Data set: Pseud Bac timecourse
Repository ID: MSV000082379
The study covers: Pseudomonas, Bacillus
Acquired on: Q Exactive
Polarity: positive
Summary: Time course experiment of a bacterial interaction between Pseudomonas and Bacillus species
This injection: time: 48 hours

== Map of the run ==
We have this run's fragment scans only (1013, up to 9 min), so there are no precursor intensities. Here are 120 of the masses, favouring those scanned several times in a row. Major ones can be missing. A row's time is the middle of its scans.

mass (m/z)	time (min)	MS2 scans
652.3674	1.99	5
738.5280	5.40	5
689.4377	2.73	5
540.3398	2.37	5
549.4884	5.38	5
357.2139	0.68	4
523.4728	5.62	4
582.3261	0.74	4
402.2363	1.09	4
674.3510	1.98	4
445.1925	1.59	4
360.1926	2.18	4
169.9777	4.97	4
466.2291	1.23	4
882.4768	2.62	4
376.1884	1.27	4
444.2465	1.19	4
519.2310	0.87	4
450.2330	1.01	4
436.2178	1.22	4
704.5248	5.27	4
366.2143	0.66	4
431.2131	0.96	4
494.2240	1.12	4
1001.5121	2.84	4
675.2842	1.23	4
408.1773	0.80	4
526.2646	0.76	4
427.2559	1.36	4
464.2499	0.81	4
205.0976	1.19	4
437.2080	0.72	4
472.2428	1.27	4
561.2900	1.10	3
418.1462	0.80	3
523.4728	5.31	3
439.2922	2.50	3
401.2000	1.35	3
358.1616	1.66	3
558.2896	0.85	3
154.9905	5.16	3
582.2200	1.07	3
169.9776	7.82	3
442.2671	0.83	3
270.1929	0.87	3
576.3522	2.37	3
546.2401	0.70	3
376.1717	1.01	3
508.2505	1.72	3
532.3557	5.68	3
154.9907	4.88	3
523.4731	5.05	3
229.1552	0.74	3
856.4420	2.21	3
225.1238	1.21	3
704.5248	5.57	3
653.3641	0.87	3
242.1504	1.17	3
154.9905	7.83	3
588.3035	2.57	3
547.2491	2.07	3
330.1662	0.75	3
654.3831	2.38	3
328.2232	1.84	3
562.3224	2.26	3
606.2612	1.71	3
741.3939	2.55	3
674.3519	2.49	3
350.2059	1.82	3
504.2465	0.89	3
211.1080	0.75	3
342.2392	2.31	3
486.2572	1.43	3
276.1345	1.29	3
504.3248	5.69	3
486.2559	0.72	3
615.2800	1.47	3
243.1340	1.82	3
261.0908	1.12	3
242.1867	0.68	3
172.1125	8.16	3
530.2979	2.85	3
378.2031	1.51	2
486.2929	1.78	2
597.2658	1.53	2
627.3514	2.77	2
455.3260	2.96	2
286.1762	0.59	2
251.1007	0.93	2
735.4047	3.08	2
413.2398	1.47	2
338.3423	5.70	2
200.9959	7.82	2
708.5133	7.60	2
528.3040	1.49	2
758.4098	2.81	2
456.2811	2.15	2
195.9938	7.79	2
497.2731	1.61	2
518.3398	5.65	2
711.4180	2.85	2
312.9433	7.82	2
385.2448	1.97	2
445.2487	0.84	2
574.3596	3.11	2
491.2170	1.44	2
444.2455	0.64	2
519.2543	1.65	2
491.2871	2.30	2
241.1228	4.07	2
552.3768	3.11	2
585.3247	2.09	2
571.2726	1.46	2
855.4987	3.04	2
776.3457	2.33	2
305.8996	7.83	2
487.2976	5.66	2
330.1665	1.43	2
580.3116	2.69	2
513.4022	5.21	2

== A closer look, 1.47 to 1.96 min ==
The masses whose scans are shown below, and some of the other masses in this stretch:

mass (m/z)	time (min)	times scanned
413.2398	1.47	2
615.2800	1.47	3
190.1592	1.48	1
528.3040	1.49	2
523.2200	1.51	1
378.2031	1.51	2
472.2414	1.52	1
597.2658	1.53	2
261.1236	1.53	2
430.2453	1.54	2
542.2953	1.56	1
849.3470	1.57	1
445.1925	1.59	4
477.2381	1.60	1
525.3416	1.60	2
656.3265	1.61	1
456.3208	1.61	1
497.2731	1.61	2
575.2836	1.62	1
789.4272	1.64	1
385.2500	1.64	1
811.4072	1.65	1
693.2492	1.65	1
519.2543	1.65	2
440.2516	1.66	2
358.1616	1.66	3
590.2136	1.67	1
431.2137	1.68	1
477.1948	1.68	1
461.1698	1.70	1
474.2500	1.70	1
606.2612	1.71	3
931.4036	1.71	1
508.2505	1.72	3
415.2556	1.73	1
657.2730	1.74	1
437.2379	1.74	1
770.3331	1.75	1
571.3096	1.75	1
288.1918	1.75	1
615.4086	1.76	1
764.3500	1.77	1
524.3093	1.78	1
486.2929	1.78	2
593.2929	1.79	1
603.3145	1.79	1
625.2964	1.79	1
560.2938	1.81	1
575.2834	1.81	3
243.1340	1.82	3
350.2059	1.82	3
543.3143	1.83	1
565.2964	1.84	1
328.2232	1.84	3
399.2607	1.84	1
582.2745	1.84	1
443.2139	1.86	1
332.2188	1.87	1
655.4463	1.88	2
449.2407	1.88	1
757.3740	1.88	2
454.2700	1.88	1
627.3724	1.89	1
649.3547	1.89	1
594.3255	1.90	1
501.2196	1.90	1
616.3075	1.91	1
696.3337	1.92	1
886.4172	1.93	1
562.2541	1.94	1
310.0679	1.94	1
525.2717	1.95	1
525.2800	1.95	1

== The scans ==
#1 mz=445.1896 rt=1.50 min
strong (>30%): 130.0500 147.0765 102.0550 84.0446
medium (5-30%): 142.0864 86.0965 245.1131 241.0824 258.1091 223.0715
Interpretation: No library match. Tentative formulas, best first: C23H30N2O5P+ 0.31. Small ions: 147.0765 C5H11N2O3+, 130.0500 C5H8NO3+, 102.0550 C4H8NO2+, 86.0965 C5H12N+, 84.0446 C4H6NO+.

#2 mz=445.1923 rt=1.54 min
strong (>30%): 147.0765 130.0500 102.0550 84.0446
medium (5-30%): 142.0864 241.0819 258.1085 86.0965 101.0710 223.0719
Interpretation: Likely magnesium adduct ion: MgC16H36NO9Cl+. Confidence 0.55.

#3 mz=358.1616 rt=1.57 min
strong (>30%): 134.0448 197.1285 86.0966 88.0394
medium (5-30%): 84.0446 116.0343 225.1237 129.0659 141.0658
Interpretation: C15H24N3O7+; most likely C15H23N3O7 as [M+H]+. No structure assigned. Confidence 0.93.
Possible structures (probability): CC(C)CC(NC(=O)C1CCC(=O)N1)C(=O)NC(CC(=O)O)C(=O)O as [M+H]+ (in silico) (0.16) | Glu-Leu-Asp, CC(C)CC(NC(=O)C(N)CCC(=O)O)C(=O)NC(CC(=O)O)C(=O)O as [M+H-H2O]+ (0.04) | other (0.80)
Fragment ions: 225.1237 C11H17N2O3+ | 197.1285 C10H17N2O2+ | 141.0658 C6H9N2O2+ | 134.0448 C4H8NO4+ | 129.0659 C5H9N2O2+ | 116.0343 C4H6NO3+ | 88.0394 C3H6NO2+ | 86.0966 C5H12N+ | 84.0446 C4H6NO+

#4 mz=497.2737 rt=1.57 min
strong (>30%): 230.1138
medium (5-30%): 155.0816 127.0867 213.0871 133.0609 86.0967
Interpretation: [M+H]+ of C22H36N6O7; a weak lead is CCC(C)C(NC(=O)C1CCCN1C(=O)CN)C(=O)N1CCCC1C(=O)NC(CC(N)=O)C(=O)O or something close to it. Confidence 0.52. Class: Polypeptides.
Fragment ions: 230.1138 C9H16N3O4+ | 213.0871 C9H13N2O4+ | 155.0816 C7H11N2O2+ | 133.0609 C4H9N2O3+ | 127.0867 C6H11N2O+ | 86.0967 C5H12N+

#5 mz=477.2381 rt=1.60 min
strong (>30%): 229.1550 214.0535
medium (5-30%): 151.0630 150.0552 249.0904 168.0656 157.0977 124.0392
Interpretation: The ion is C20H37N4O7S+. Confidence 0.95. Class: Polypeptides.
Fragment ions: 229.1550 C11H21N2O3+ | 214.0535 C9H12NO3S+ | 168.0656 C8H10NO3+ | 157.0977 C7H13N2O2+ | 151.0630 C8H9NO2+• | 150.0552 C8H8NO2+ | 124.0392 C6H6NO2+

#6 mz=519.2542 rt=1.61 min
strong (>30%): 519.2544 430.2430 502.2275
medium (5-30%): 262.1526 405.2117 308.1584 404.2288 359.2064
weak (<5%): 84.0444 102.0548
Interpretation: Appears at about the same time as scan 4, and together they fit one molecule, C22H36N6O7, as [M+H]+ there and [M+Na]+ here. That would make the ion C22H36N6NaO7+.
Possible structures for C22H36N6O7 [M+Na]+ (probability): CCC(C)C(NC(=O)C1CCCN1C(=O)CN)C(=O)N1CCCC1C(=O)NC(CC(N)=O)C(=O)O (0.08) | CC(C)CC(NC(=O)C1CCCN1C(=O)CN)C(=O)N1CCCC1C(=O)NC(CC(N)=O)C(=O)O (in silico) (0.03) | other (0.89)
Fragment ions: 519.2544 C22H36N6NaO7+ precursor | 502.2275 C22H33N5NaO7+ (NH3 lost) | 102.0548 C4H8NO2+ | 84.0444 C4H6NO+

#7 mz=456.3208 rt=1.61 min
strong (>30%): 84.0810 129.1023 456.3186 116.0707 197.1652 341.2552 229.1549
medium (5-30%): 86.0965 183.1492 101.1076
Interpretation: C22H42N5O5+; most likely C22H41N5O5 as [M+H]+. No structure assigned. Confidence 0.96.
Possible structures for C22H41N5O5 [M+H]+ (probability): CC(C)CC(NC(=O)C(NC(=O)C(N)CCCCN)C(C)C)C(=O)N1CCCC1C(=O)O (in silico) (0.09) | CCC(C)C(NC(=O)C(NC(=O)C(N)CCCCN)C(C)C)C(=O)N1CCCC1C(=O)O (in silico) (0.03) | other (0.88)
Fragment ions: 456.3186 C22H42N5O5+ precursor | 341.2552 C17H33N4O3+ | 229.1549 C11H21N2O3+ | 197.1652 C11H21N2O+ | 183.1492 C10H19N2O+ | 129.1023 C6H13N2O+ | 116.0707 C5H10NO2+ | 101.1076 C5H13N2+ | 86.0965 C5H12N+ | 84.0810 C5H10N+

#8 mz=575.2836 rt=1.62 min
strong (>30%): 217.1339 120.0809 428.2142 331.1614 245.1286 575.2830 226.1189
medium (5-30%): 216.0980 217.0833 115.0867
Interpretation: Likely NC(=O)CCC(NC(=O)C1CCCN1C(=O)C1CCCN1C(=O)C(N)Cc1ccccc1)C(=O)NC(CO)C(=O)O or a close isomer (C27H38N6O8, [M+H]+). Confidence 0.79. Class: Polypeptides.
Fragment ions: 575.2830 C27H39N6O8+ precursor | 428.2142 C18H30N5O7+ | 331.1614 C13H23N4O6+ | 245.1286 C14H17N2O2+ | 226.1189 C10H16N3O3+ | 217.1339 C13H17N2O+ | 216.0980 C8H14N3O4+ | 120.0809 C8H10N+ | 115.0867 C5H11N2O+

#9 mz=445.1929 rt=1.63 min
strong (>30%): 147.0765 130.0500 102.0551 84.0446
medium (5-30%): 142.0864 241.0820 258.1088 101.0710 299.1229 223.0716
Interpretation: Likely magnesium adduct ion: MgC16H36NO9Cl+. Confidence 0.55.

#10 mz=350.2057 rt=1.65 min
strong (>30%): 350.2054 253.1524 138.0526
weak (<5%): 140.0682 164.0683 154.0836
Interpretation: C16H29N3NaO4+; most likely C16H29N3O4 as [M+Na]+. No structure assigned. Confidence 0.99. Class: Carboxylic acids and derivatives.
Possible structures for C16H29N3O4 [M+Na]+ (probability): Val-Leu-Pro, CC(C)CC(NC(=O)C(N)C(C)C)C(=O)N1CCCC1C(=O)O (0.22) | Val-Ile-Pro, CCC(C)C(NC(=O)C(N)C(C)C)C(=O)N1CCCC1C(=O)O (0.14) | other (0.64)
Fragment ions: 350.2054 C16H29N3NaO4+ precursor | 253.1524 C11H22N2NaO3+ (C5H7NO lost) | 164.0683 C7H11NNaO2+ | 154.0836 C6H13NNaO2+ | 140.0682 C5H11NNaO2+ | 138.0526 C5H9NNaO2+

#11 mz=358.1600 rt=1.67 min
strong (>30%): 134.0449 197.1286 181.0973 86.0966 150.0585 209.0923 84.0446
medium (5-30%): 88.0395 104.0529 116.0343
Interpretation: C15H24N3O7+; most likely C15H23N3O7 as [M+H]+. No structure assigned. A better scan would help confirm this. Confidence 0.86.
Possible structures (probability): CC(C)CC(NC(=O)C1CCC(=O)N1)C(=O)NC(CC(=O)O)C(=O)O as [M+H]+ (in silico) (0.14) | Glu-Leu-Asp, CC(C)CC(NC(=O)C(N)CCC(=O)O)C(=O)NC(CC(=O)O)C(=O)O as [M+H-H2O]+ (0.04) | other (0.82)
Fragment ions: 209.0923 C10H13N2O3+ | 197.1286 C10H17N2O2+ | 181.0973 C9H13N2O2+ | 134.0449 C4H8NO4+ | 116.0343 C4H6NO3+ | 88.0395 C3H6NO2+ | 86.0966 C5H12N+ | 84.0446 C4H6NO+

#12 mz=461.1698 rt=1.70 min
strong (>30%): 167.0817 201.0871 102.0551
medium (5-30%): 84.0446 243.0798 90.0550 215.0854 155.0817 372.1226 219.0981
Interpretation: C18H29N4O8S+; most likely C18H28N4O8S as [M+H]+. No structure assigned. Confidence 0.96. Class: Polypeptides.
Possible structures (probability): CSCCC(NC(=O)C1CCC(=O)N1)C(=O)NC(CCC(=O)O)C(=O)NC(C)C(=O)O as [M+H]+ (in silico) (0.17) | CSCCC(NC(=O)C(N)CCC(=O)O)C(=O)NC(CCC(=O)O)C(=O)NC(C)C(=O)O as [M+H-H2O]+ (in silico) (0.03) | other (0.80)
Fragment ions: 372.1226 C15H22N3O6S+ (C3H7NO2 lost) | 219.0981 C8H15N2O5+ | 201.0871 C8H13N2O4+ | 167.0817 C8H11N2O2+ | 155.0817 C7H11N2O2+ | 102.0551 C4H8NO2+ | 90.0550 C3H8NO2+ | 84.0446 C4H6NO+

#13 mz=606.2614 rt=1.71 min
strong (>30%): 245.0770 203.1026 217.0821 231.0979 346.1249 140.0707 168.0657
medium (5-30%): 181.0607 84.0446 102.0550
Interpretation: C24H40N5O13+; most likely C24H39N5O13 as [M+H]+. No structure assigned. Confidence 0.96. Class: Carboxylic acids and derivatives.
Fragment ions: 346.1249 C13H20N3O8+ | 245.0770 C9H13N2O6+ | 231.0979 C9H15N2O5+ | 217.0821 C8H13N2O5+ | 203.1026 C8H15N2O4+ | 181.0607 C8H9N2O3+ | 168.0657 C8H10NO3+ | 140.0707 C7H10NO2+ | 102.0550 C4H8NO2+ | 84.0446 C4H6NO+

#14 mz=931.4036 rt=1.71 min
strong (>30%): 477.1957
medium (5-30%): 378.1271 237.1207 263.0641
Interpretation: The ion is C40H60N8NaO16+. Confidence 0.93. Class: Polypeptides.

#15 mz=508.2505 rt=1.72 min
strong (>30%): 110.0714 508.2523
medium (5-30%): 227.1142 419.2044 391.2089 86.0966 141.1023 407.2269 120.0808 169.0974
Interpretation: C22H34N7O7+; most likely C22H33N7O7 as [M+H]+. No structure assigned. A better scan would help confirm this. Confidence 0.81.
Possible structures for C22H33N7O7 [M+H]+ (probability): CCC(C)C(NC(=O)CNC(=O)C1CCC(=O)N1)C(=O)NC(Cc1cnc[nH]1)C(=O)NC(C)C(=O)O (in silico) (0.17) | other (0.83)
Fragment ions: 508.2523 C22H34N7O7+ precursor | 419.2044 C19H27N6O5+ (C3H7NO2 lost) | 391.2089 C18H27N6O4+ | 169.0974 C8H13N2O2+ | 141.1023 C7H13N2O+ | 120.0808 C8H10N+ | 110.0714 C5H8N3+ | 86.0966 C5H12N+

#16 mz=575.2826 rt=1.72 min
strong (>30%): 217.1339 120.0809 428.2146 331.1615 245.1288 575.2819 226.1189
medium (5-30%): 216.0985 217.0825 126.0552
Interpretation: Likely NC(=O)CCC(NC(=O)C1CCCN1C(=O)C1CCCN1C(=O)C(N)Cc1ccccc1)C(=O)NC(CO)C(=O)O or a close isomer (C27H38N6O8, [M+H]+). Confidence 0.79. Class: Polypeptides.
Fragment ions: 575.2819 C27H39N6O8+ precursor | 428.2146 C18H30N5O7+ | 331.1615 C13H23N4O6+ | 245.1288 C14H17N2O2+ | 226.1189 C10H16N3O3+ | 217.1339 C13H17N2O+ | 216.0985 C8H14N3O4+ | 126.0552 C6H8NO2+ | 120.0809 C8H10N+

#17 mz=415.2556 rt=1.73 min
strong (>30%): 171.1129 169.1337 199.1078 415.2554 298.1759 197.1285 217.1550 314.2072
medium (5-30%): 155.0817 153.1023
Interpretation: C19H35N4O6+; most likely C19H34N4O6 as [M+H]+. No structure assigned. Confidence 1.00. Class: Polypeptides.
Possible structures for C19H34N4O6 [M+H]+ (probability): CC(C)C(NC(=O)C(NC(=O)C1CCCN1C(=O)C(N)C(C)O)C(C)C)C(=O)O (in silico) (0.18) | other (0.82)
Fragment ions: 415.2554 C19H35N4O6+ precursor | 314.2072 C15H28N3O4+ | 298.1759 C14H24N3O4+ | 217.1550 C10H21N2O3+ | 199.1078 C9H15N2O3+ | 197.1285 C10H17N2O2+ | 171.1129 C8H15N2O2+ | 169.1337 C9H17N2O+ | 155.0817 C7H11N2O2+ | 153.1023 C8H13N2O+

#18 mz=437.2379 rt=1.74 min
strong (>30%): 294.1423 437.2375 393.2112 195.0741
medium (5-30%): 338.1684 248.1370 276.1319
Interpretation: Appears at about the same time as scan 17, and the two masses fit one molecule, C19H34N4O6, as [M+H]+ there and [M+Na]+ here. So this ion is probably C19H34N4NaO6+.
Possible structures for C19H34N4O6 [M+Na]+ (probability): CC(C)C(NC(=O)C(NC(=O)C1CCCN1C(=O)C(N)C(C)O)C(C)C)C(=O)O (in silico) (0.12) | CC(C)C(N)C(=O)N1CCCC1C(=O)NC(C(=O)NC(C(=O)O)C(C)C)C(C)O (in silico) (0.04) | other (0.84)
Fragment ions: 437.2375 C19H34N4NaO6+ precursor | 338.1684 C14H25N3NaO5+ (C5H9NO lost) | 294.1423 C12H21N3NaO4+ | 276.1319 C12H19N3NaO3+ | 248.1370 C11H19N3NaO2+ | 195.0741 C7H12N2NaO3+

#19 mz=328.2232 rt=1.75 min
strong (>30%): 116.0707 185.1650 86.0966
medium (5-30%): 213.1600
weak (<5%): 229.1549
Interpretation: Comes out with scan 10, and together they fit one molecule, C16H29N3O4, as [M+Na]+ there and [M+H]+ here. So this ion is probably C16H30N3O4+.
Possible structures for C16H29N3O4 [M+H]+ (probability): Val-Leu-Pro, CC(C)CC(NC(=O)C(N)C(C)C)C(=O)N1CCCC1C(=O)O (0.29) | Val-Ile-Pro, CCC(C)C(NC(=O)C(N)C(C)C)C(=O)N1CCCC1C(=O)O (0.14) | Ile-Val-Pro, CCC(C)C(N)C(=O)NC(C(=O)N1CCCC1C(=O)O)C(C)C (0.06) | Leu-Val-Pro, CC(C)CC(N)C(=O)NC(C(=O)N1CCCC1C(=O)O)C(C)C (0.05) | other (0.46)
Fragment ions: 229.1549 C11H21N2O3+ (C5H9NO lost) | 213.1600 C11H21N2O2+ | 185.1650 C10H21N2O+ | 116.0707 C5H10NO2+ | 86.0966 C5H12N+

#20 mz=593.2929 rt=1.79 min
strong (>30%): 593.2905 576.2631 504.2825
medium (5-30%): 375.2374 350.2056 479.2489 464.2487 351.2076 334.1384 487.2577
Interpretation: C25H42N6NaO9+; most likely C25H42N6O9 as [M+Na]+. No structure assigned. Confidence 0.94.
Fragment ions: 593.2905 C25H42N6NaO9+ precursor | 576.2631 C25H39N5NaO9+ (NH3 lost) | 464.2487 C20H35N5NaO6+

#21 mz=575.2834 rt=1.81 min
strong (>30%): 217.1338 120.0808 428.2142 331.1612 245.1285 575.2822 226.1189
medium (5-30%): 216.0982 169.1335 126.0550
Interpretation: Likely NC(=O)CCC(NC(=O)C1CCCN1C(=O)C1CCCN1C(=O)C(N)Cc1ccccc1)C(=O)NC(CO)C(=O)O or a close isomer (C27H38N6O8, [M+H]+). Confidence 0.78. Class: Polypeptides.
Fragment ions: 575.2822 C27H39N6O8+ precursor | 428.2142 C18H30N5O7+ | 331.1612 C13H23N4O6+ | 245.1285 C14H17N2O2+ | 226.1189 C10H16N3O3+ | 217.1338 C13H17N2O+ | 216.0982 C8H14N3O4+ | 169.1335 C9H17N2O+ | 126.0550 C6H8NO2+ | 120.0808 C8H10N+

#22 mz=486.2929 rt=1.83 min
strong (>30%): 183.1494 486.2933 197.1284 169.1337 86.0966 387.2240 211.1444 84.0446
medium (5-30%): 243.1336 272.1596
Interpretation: C22H40N5O7+; most likely C22H39N5O7 as [M+H]+. No structure assigned. Confidence 0.71.
Fragment ions: 486.2933 C22H40N5O7+ precursor | 387.2240 C17H31N4O6+ (C5H9NO lost) | 272.1596 C12H22N3O4+ | 243.1336 C11H19N2O4+ | 211.1444 C11H19N2O2+ | 197.1284 C10H17N2O2+ | 183.1494 C10H19N2O+ | 169.1337 C9H17N2O+ | 86.0966 C5H12N+ | 84.0446 C4H6NO+

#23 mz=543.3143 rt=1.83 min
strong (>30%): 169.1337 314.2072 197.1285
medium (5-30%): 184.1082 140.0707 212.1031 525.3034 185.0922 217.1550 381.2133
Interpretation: C24H43N6O8+; most likely C24H42N6O8 as [M+H]+. No structure assigned. Confidence 1.00. Class: Polypeptides.
Possible structures for C24H42N6O8 [M+H]+ (probability): CC(C)C(NC(=O)C(NC(=O)C1CCCN1C(=O)C(NC(=O)C(N)CCC(N)=O)C(C)O)C(C)C)C(=O)O (in silico) (0.18) | other (0.82)
Fragment ions: 525.3034 C24H41N6O7+ (H2O lost) | 381.2133 C18H29N4O5+ | 314.2072 C15H28N3O4+ | 217.1550 C10H21N2O3+ | 212.1031 C9H14N3O3+ | 197.1285 C10H17N2O2+ | 185.0922 C8H13N2O3+ | 184.1082 C8H14N3O2+ | 169.1337 C9H17N2O+ | 140.0707 C7H10NO2+

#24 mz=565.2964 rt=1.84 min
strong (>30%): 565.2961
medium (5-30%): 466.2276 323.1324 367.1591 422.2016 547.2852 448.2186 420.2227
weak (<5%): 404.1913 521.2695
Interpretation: Appears at about the same time as scan 23, and the two masses fit one molecule, C24H42N6O8, as [M+H]+ there and [M+Na]+ here. So this ion is probably C24H42N6NaO8+.
Fragment ions: 565.2961 C24H42N6NaO8+ precursor | 547.2852 C24H40N6NaO7+ (H2O lost) | 404.1913 C17H27N5NaO5+

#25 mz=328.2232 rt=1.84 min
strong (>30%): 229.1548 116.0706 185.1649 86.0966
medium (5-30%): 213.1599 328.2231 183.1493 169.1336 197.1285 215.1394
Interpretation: Appears at about the same time as scan 10, and together they fit one molecule, C16H29N3O4, as [M+Na]+ there and [M+H]+ here. The ion is then C16H30N3O4+.
Fragment ions: 328.2231 C16H30N3O4+ precursor | 229.1548 C11H21N2O3+ (C5H9NO lost) | 215.1394 C10H19N2O3+ | 213.1599 C11H21N2O2+ | 197.1285 C10H17N2O2+ | 185.1649 C10H21N2O+ | 183.1493 C10H19N2O+ | 169.1336 C9H17N2O+ | 116.0706 C5H10NO2+ | 86.0966 C5H12N+

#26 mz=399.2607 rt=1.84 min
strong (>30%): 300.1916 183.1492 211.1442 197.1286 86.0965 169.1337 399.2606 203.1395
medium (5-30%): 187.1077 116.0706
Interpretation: C19H35N4O5+; most likely C19H34N4O5 as [M+H]+. No structure assigned. Confidence 1.00. Class: Polypeptides.
Possible structures for C19H34N4O5 [M+H]+ (probability): CCC(C)C(NC(=O)C1CCCN1C(=O)C(N)C(C)C)C(=O)NC(C)C(=O)O (in silico) (0.06) | CC(C)CC(NC(=O)C1CCCN1C(=O)C(N)C(C)C)C(=O)NC(C)C(=O)O (in silico) (0.06) | other (0.88)
Fragment ions: 399.2606 C19H35N4O5+ precursor | 300.1916 C14H26N3O4+ (C5H9NO lost) | 211.1442 C11H19N2O2+ | 203.1395 C9H19N2O3+ | 197.1286 C10H17N2O2+ | 187.1077 C8H15N2O3+ | 183.1492 C10H19N2O+ | 169.1337 C9H17N2O+ | 116.0706 C5H10NO2+ | 86.0965 C5H12N+

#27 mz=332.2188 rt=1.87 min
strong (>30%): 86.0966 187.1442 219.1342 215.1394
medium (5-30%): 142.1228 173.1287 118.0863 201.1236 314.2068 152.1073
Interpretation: C15H30N3O5+; most likely C15H29N3O5 as [M+H]+. No structure assigned. Confidence 1.00. Class: Polypeptides.
Possible structures for C15H29N3O5 [M+H]+ (probability): Ile-Thr-Val, CCC(C)C(N)C(=O)NC(C(=O)NC(C(=O)O)C(C)C)C(C)O (0.28) | Leu-Thr-Val, CC(C)CC(N)C(=O)NC(C(=O)NC(C(=O)O)C(C)C)C(C)O (0.18) | other (0.54)
Fragment ions: 314.2068 C15H28N3O4+ (H2O lost) | 219.1342 C9H19N2O4+ | 215.1394 C10H19N2O3+ | 201.1236 C9H17N2O3+ | 187.1442 C9H19N2O2+ | 173.1287 C8H17N2O2+ | 152.1073 C9H14NO+ | 142.1228 C8H16NO+ | 118.0863 C5H12NO2+ | 86.0966 C5H12N+

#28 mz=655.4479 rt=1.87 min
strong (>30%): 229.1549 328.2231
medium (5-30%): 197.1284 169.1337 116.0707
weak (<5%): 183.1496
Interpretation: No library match. Tentative formulas, best first: C35H64N2O7P+ 0.10. Small ions: 116.0707 C5H10NO2+.

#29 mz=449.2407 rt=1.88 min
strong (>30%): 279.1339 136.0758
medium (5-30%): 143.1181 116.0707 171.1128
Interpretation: C22H33N4O6+; most likely C22H32N4O6 as [M+H]+. No structure assigned. Confidence 0.96. Class: Polypeptides.
Possible structures for C22H32N4O6 [M+H]+ (probability): CCC(C)C(NC(=O)CN)C(=O)N1CCCC1C(=O)NC(Cc1ccc(O)cc1)C(=O)O (in silico) (0.17) | CC(N)C(=O)NC(C(=O)N1CCCC1C(=O)NC(Cc1ccc(O)cc1)C(=O)O)C(C)C (in silico) (0.03) | CC(C)CC(NC(=O)CN)C(=O)N1CCCC1C(=O)NC(Cc1ccc(O)cc1)C(=O)O (in silico) (0.03) | other (0.77)
Fragment ions: 279.1339 C14H19N2O4+ | 171.1128 C8H15N2O2+ | 143.1181 C7H15N2O+ | 136.0758 C8H10NO+ | 116.0707 C5H10NO2+

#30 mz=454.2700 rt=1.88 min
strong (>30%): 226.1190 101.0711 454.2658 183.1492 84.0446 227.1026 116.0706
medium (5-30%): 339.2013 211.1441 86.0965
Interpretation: C21H36N5O6+; most likely C21H35N5O6 as [M+H]+. No structure assigned. Confidence 0.98.
Fragment ions: 454.2658 C21H36N5O6+ precursor | 339.2013 C16H27N4O4+ | 227.1026 C10H15N2O4+ | 226.1190 C10H16N3O3+ | 211.1441 C11H19N2O2+ | 183.1492 C10H19N2O+ | 116.0706 C5H10NO2+ | 101.0711 C4H9N2O+ | 86.0965 C5H12N+ | 84.0446 C4H6NO+

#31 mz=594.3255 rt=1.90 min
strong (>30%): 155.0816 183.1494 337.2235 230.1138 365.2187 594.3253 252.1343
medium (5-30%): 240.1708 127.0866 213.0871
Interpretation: [M+H]+ of C27H43N7O8; a weak lead is CCC(C)C(NC(=O)C1CCCN1C(=O)CNC(=O)C1CCCN1)C(=O)N1CCCC1C(=O)NC(CC(N)=O)C(=O)O or something close to it. Confidence 0.70.
Fragment ions: 594.3253 C27H44N7O8+ precursor | 252.1343 C12H18N3O3+ | 240.1708 C12H22N3O2+ | 213.0871 C9H13N2O4+ | 183.1494 C10H19N2O+ | 155.0816 C7H11N2O2+ | 127.0866 C6H11N2O+

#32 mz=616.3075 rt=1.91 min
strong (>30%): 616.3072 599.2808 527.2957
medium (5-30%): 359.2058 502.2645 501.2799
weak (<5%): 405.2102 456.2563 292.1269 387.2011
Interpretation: Comes out with scan 31, and the two masses fit one molecule, C27H43N7O8, as [M+H]+ there and [M+Na]+ here. That would make the ion C27H43N7NaO8+.
Fragment ions: 616.3072 C27H43N7NaO8+ precursor | 599.2808 C27H40N6NaO8+ (NH3 lost)

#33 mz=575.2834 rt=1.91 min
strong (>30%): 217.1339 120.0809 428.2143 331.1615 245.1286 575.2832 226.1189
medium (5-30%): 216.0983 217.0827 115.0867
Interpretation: Likely NC(=O)CCC(NC(=O)C1CCCN1C(=O)C1CCCN1C(=O)C(N)Cc1ccccc1)C(=O)NC(CO)C(=O)O or a close isomer (C27H38N6O8, [M+H]+). Confidence 0.79. Class: Polypeptides.
Fragment ions: 575.2832 C27H39N6O8+ precursor | 428.2143 C18H30N5O7+ | 331.1615 C13H23N4O6+ | 245.1286 C14H17N2O2+ | 226.1189 C10H16N3O3+ | 217.1339 C13H17N2O+ | 216.0983 C8H14N3O4+ | 120.0809 C8H10N+ | 115.0867 C5H11N2O+

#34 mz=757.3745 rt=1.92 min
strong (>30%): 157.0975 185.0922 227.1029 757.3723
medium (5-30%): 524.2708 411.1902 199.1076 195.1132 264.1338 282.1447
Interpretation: C32H53N8O13+; most likely C32H52N8O13 as [M+H]+. No structure assigned. Confidence 0.80.
Fragment ions: 757.3723 C32H53N8O13+ precursor | 264.1338 C13H18N3O3+ | 199.1076 C9H15N2O3+ | 195.1132 C10H15N2O2+ | 185.0922 C8H13N2O3+ | 157.0975 C7H13N2O2+

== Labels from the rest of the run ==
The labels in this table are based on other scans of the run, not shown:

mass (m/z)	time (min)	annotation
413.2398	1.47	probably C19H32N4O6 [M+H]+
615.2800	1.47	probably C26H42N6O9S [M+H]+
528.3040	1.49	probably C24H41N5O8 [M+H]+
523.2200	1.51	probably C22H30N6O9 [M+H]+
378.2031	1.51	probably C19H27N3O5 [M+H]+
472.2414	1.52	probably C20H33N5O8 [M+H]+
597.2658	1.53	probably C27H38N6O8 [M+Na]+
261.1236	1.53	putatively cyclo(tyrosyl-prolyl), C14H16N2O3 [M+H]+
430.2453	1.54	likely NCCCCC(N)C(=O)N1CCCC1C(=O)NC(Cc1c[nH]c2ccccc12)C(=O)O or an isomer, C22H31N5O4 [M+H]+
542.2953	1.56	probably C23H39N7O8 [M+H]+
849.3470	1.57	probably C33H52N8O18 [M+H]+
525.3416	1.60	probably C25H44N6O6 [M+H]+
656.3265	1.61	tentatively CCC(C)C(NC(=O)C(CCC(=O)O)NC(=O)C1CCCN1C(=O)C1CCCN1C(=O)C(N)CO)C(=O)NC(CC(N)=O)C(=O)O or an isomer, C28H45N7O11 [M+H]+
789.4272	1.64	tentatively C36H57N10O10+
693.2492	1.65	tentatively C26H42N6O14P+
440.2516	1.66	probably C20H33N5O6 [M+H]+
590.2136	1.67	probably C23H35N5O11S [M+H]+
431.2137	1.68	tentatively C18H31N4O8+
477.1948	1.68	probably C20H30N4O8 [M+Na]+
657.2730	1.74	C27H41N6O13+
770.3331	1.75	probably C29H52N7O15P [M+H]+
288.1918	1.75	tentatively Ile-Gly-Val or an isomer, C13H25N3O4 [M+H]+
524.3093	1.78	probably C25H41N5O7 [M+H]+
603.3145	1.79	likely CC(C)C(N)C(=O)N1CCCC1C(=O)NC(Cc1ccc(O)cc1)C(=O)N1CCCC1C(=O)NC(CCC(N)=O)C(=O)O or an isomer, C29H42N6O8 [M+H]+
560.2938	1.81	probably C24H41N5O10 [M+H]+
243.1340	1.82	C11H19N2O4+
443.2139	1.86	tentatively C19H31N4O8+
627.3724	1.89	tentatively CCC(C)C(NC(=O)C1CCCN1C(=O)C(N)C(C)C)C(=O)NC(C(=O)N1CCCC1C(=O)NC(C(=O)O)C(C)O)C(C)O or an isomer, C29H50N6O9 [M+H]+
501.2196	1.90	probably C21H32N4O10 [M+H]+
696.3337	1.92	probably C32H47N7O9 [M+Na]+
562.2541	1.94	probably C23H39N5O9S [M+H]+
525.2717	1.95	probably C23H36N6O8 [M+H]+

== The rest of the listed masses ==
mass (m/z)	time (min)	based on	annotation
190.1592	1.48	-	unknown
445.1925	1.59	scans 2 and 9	probably a magnesium adduct ion
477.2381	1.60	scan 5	C20H37N4O7S+
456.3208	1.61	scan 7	probably C22H41N5O5 [M+H]+
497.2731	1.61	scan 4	tentatively CCC(C)C(NC(=O)C1CCCN1C(=O)CN)C(=O)N1CCCC1C(=O)NC(CC(N)=O)C(=O)O or an isomer, C22H36N6O7 [M+H]+
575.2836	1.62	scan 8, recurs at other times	likely NC(=O)CCC(NC(=O)C1CCCN1C(=O)C1CCCN1C(=O)C(N)Cc1ccccc1)C(=O)NC(CO)C(=O)O or an isomer, C27H38N6O8 [M+H]+ (perhaps background, or a peak's tail)
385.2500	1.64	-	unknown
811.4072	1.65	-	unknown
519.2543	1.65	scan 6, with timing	probably [M+Na]+ of the molecule that gives 497.2731 (C22H36N6O7)
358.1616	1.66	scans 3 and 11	probably C15H23N3O7 [M+H]+
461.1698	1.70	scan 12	probably C18H28N4O8S [M+H]+
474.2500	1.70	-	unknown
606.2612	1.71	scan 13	probably C24H39N5O13 [M+H]+
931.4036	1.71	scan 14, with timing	probably [2M+Na]+ of the molecule that gives 477.1948 (C20H30N4O8)
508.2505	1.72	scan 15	probably C22H33N7O7 [M+H]+
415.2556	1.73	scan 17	probably C19H34N4O6 [M+H]+
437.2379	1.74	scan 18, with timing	probably [M+Na]+ of the molecule that gives 415.2556 (C19H34N4O6)
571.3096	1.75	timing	probably [M+H]+ of the molecule that gives 593.2929 (C25H42N6O9)
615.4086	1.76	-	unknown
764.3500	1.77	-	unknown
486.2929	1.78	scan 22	probably C22H39N5O7 [M+H]+
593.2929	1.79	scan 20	probably C25H42N6O9 [M+Na]+
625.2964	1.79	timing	probably [M+Na]+ of the molecule that gives 603.3145 (C29H42N6O8)
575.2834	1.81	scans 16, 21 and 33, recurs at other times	likely NC(=O)CCC(NC(=O)C1CCCN1C(=O)C1CCCN1C(=O)C(N)Cc1ccccc1)C(=O)NC(CO)C(=O)O or an isomer, C27H38N6O8 [M+H]+ (perhaps background, or a peak's tail)
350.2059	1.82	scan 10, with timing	probably [M+Na]+ of the molecule that gives 328.2232 (C16H29N3O4)
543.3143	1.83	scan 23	probably C24H42N6O8 [M+H]+
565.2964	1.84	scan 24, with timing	probably [M+Na]+ of the molecule that gives 543.3143 (C24H42N6O8)
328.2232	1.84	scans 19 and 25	probably C16H29N3O4 [M+H]+
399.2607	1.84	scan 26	probably C19H34N4O5 [M+H]+
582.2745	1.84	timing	probably [M+Na]+ of the molecule that gives 560.2938 (C24H41N5O10)
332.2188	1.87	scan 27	probably C15H29N3O5 [M+H]+
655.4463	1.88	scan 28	unknown
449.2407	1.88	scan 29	probably C22H32N4O6 [M+H]+
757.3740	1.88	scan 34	probably C32H52N8O13 [M+H]+
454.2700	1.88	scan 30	probably C21H35N5O6 [M+H]+
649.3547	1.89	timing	probably [M+Na]+ of the molecule that gives 627.3724 (C29H50N6O9)
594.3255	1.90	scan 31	tentatively CCC(C)C(NC(=O)C1CCCN1C(=O)CNC(=O)C1CCCN1)C(=O)N1CCCC1C(=O)NC(CC(N)=O)C(=O)O or an isomer, C27H43N7O8 [M+H]+
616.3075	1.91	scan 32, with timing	probably [M+Na]+ of the molecule that gives 594.3255 (C27H43N7O8)
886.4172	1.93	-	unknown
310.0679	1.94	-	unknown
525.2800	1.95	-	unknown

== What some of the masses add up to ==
- At 1.61 min, 2 masses probably come from one molecule, tentatively CCC(C)C(NC(=O)C1CCCN1C(=O)CN)C(=O)N1CCCC1C(=O)NC(CC(N)=O)C(=O)O or an isomer (C22H36N6O7): 497.2731 [M+H]+ and 519.2543 [M+Na]+.
- At 1.68 min, 2 masses probably come from one molecule, C20H30N4O8: 477.1948 [M+Na]+ and 931.4036 [2M+Na]+.
- At 1.73 min, 2 masses probably come from one molecule, C19H34N4O6: 415.2556 [M+H]+ and 437.2379 [M+Na]+.
- At 1.79 min, 2 masses probably come from one molecule, C25H42N6O9: 593.2929 [M+Na]+ and 571.3096 [M+H]+.
- At 1.79 min, 2 masses probably come from one molecule, likely CC(C)C(N)C(=O)N1CCCC1C(=O)NC(Cc1ccc(O)cc1)C(=O)N1CCCC1C(=O)NC(CCC(N)=O)C(=O)O or an isomer (C29H42N6O8): 603.3145 [M+H]+ and 625.2964 [M+Na]+.
- At 1.81 min, 2 masses probably come from one molecule, C24H41N5O10: 560.2938 [M+H]+ and 582.2745 [M+Na]+.
- At 1.83 min, 2 masses probably come from one molecule, C24H42N6O8: 543.3143 [M+H]+ and 565.2964 [M+Na]+.
- At 1.84 min, 2 masses probably come from one molecule, C16H29N3O4: 328.2232 [M+H]+ and 350.2059 [M+Na]+.
- At 1.89 min, 2 masses probably come from one molecule, tentatively CCC(C)C(NC(=O)C1CCCN1C(=O)C(N)C(C)C)C(=O)NC(C(=O)N1CCCC1C(=O)NC(C(=O)O)C(C)O)C(C)O or an isomer (C29H50N6O9): 627.3724 [M+H]+ and 649.3547 [M+Na]+.
- At 1.90 min, 2 masses probably come from one molecule, tentatively CCC(C)C(NC(=O)C1CCCN1C(=O)CNC(=O)C1CCCN1)C(=O)N1CCCC1C(=O)NC(CC(N)=O)C(=O)O or an isomer (C27H43N7O8): 594.3255 [M+H]+ and 616.3075 [M+Na]+.